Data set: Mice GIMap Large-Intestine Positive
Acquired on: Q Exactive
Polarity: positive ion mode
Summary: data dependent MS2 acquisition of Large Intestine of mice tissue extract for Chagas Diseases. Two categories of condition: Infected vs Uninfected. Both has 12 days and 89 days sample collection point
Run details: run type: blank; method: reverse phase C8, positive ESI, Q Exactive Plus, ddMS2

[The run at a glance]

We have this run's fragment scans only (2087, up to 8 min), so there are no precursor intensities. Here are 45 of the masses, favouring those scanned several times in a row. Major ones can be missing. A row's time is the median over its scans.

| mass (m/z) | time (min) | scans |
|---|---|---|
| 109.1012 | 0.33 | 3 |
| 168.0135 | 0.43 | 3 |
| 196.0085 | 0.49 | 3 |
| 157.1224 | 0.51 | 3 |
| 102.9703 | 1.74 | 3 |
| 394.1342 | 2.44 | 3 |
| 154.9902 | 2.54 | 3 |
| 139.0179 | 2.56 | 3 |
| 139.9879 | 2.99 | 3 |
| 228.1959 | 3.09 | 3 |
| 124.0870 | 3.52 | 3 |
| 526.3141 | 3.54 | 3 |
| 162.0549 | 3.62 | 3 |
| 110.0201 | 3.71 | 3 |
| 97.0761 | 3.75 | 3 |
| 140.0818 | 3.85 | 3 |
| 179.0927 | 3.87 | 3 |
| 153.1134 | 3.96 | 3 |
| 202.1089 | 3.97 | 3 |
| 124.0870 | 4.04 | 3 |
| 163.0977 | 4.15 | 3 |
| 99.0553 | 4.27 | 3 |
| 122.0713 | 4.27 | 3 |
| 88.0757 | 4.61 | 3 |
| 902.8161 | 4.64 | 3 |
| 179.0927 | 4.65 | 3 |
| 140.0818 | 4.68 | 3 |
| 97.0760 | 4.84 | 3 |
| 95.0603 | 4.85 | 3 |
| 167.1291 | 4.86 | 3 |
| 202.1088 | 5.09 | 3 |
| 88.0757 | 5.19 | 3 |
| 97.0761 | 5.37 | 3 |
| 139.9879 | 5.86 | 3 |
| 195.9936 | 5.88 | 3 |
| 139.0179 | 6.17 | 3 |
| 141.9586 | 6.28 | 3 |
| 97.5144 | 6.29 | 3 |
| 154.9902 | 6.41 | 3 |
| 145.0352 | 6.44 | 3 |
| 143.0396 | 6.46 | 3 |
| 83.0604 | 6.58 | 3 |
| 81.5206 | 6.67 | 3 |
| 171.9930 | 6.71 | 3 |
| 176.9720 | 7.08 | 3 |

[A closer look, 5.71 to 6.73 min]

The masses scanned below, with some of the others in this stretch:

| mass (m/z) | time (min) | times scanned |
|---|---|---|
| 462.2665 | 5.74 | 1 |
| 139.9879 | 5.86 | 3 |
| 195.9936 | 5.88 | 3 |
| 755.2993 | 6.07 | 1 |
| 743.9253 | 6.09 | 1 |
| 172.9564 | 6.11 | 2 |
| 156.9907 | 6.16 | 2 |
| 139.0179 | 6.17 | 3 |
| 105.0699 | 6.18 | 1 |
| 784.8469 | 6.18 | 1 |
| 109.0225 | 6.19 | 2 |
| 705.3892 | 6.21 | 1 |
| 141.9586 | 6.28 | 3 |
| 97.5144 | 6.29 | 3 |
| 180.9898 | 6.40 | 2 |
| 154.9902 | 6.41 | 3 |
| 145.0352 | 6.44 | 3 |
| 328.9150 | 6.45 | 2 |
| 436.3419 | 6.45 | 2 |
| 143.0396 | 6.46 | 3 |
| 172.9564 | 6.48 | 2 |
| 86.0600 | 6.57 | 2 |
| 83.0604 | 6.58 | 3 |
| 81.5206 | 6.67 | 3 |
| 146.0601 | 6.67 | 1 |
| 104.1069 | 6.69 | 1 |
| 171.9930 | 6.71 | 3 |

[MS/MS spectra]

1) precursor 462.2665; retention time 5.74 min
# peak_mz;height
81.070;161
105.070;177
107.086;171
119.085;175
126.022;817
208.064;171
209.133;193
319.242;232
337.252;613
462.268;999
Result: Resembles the [M+H-2H2O]+ spectrum of Taurocholic acid (CC(CCC(=O)NCCS(=O)(=O)O)C1CCC2C3C(O)CC4CC(O)CCC4(C)C3CC(O)C12C, m/z 480.2778); the precursor differs by -H2O. That gives C26H40NO4S+. The scaffold is a hypothesis.
Peak assignments:
81.070 = C6H9+
105.070 = C8H9+
107.086 = C8H11+
119.085 = C9H11+
126.022 = C2H8NO3S+
208.064 = C7H14NO4S+
209.133 = C16H17+
319.242 = C24H31+
337.252 = C24H33O+
462.268 = C26H40NO4S+ precursor

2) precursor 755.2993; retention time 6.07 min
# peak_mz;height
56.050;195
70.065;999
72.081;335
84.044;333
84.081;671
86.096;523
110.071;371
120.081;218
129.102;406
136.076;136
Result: Tentative formulas, best first: C33H47N4O16+, score 0.09. Small ions: 136.076 C8H10NO+, 129.102 C6H13N2O+, 120.081 C8H10N+, 110.071 C5H8N3+, 86.096 C5H12N+, 84.081 C5H10N+, 84.044 C4H6NO+, 72.081 C4H10N+, 70.065 C4H8N+, 56.050 C3H6N+. Possible markers: 120.081 (phenylalanine immonium), 110.071 (histidine immonium), 86.096 (leucine or isoleucine immonium).

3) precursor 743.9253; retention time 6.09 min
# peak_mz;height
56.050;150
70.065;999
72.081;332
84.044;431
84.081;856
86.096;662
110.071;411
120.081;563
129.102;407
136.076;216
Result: Small ions: 136.076 C8H10NO+, 129.102 C6H13N2O+, 120.081 C8H10N+, 110.071 C5H8N3+, 86.096 C5H12N+, 84.081 C5H10N+, 84.044 C4H6NO+, 72.081 C4H10N+, 70.065 C4H8N+, 56.050 C3H6N+. Possible markers: 136.076 (tyrosine immonium), 120.081 (phenylalanine immonium), 110.071 (histidine immonium).

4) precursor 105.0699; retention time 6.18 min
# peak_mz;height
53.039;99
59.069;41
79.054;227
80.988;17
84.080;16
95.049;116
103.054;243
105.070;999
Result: Ion formula C8H9+; adduct and structure open.

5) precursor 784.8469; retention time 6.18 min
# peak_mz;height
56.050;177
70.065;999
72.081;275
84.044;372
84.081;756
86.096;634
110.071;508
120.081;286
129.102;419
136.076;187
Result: Small ions: 136.076 C8H10NO+, 129.102 C6H13N2O+, 120.081 C8H10N+, 110.071 C5H8N3+, 86.096 C5H12N+, 84.081 C5H10N+, 84.044 C4H6NO+, 72.081 C4H10N+, 70.065 C4H8N+, 56.050 C3H6N+. Possible markers: 136.076 (tyrosine immonium), 120.081 (phenylalanine immonium), 110.071 (histidine immonium).

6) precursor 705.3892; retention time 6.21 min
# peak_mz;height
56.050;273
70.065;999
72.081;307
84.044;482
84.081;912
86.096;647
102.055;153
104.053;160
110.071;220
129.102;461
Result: Small ions: 129.102 C6H13N2O+, 110.071 C5H8N3+, 102.055 C4H8NO2+, 86.096 C5H12N+, 84.081 C5H10N+, 84.044 C4H6NO+, 72.081 C4H10N+, 70.065 C4H8N+, 56.050 C3H6N+. Possible markers: 110.071 (histidine immonium), 86.096 (leucine or isoleucine immonium), 84.081 (lysine or pipecolate immonium).

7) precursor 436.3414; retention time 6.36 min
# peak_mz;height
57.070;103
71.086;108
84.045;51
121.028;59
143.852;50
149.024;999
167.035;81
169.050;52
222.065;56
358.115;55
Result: Likely formula C26H42O4 ([M+NH4]+, ion C26H46NO4+). (p = 0.96). Class: Benzene and substituted derivatives.
Peak assignments:
57.070 = C4H9+
71.086 = C5H11+
121.028 = C7H5O2+
149.024 = C8H5O3+
167.035 = C8H7O4+
169.050 = C8H9O4+

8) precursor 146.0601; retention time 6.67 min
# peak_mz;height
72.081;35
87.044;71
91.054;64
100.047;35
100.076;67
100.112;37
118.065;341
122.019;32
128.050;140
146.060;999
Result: Ion formula C9H8NO+; adduct and structure open. (p = 1.00).
Peak assignments:
91.054 = C7H7+ (C2HNO lost)
118.065 = C8H8N+ (CO lost)
128.050 = C9H6N+ (H2O lost)
146.060 = C9H8NO+ precursor

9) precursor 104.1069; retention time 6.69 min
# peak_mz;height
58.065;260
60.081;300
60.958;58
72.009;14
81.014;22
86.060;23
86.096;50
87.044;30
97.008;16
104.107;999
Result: Ion formula C5H14NO+; adduct and structure open. (p = 0.98). Class: Organonitrogen compounds.
Peak assignments:
58.065 = C3H8N+ (C2H6O lost)
60.081 = C3H10N+ (C2H4O lost)
86.096 = C5H12N+ (H2O lost)
104.107 = C5H14NO+ precursor

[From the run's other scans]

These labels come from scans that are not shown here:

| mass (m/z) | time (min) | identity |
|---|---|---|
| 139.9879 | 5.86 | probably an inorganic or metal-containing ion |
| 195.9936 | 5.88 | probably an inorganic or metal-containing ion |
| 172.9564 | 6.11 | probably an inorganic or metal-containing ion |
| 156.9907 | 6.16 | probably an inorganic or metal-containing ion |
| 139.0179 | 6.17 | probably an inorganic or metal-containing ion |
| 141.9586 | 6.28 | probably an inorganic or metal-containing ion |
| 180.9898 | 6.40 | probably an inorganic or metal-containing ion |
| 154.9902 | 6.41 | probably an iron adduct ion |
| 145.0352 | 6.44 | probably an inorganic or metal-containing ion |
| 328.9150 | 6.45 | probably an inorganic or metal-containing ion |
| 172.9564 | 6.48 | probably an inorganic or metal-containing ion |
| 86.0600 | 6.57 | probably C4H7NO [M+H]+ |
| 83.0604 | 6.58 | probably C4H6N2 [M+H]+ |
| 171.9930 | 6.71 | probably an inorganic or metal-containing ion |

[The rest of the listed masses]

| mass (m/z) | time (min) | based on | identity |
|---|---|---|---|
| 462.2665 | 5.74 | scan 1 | C26H40NO4S+ |
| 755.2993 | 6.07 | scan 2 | no label |
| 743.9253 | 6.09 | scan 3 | no label |
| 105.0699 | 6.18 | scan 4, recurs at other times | probably C8H9+ (perhaps background, or a peak's tail) |
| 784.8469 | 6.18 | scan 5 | no label |
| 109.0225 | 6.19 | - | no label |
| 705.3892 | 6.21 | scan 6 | no label |
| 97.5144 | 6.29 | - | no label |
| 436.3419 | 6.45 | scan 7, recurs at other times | probably C26H42O4 [M+NH4]+ (perhaps background, or a peak's tail) |
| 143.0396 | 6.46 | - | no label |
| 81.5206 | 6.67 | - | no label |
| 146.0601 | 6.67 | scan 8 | C9H8NO+ |
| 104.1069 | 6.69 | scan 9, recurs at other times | C5H14NO+ (perhaps background, or a peak's tail) |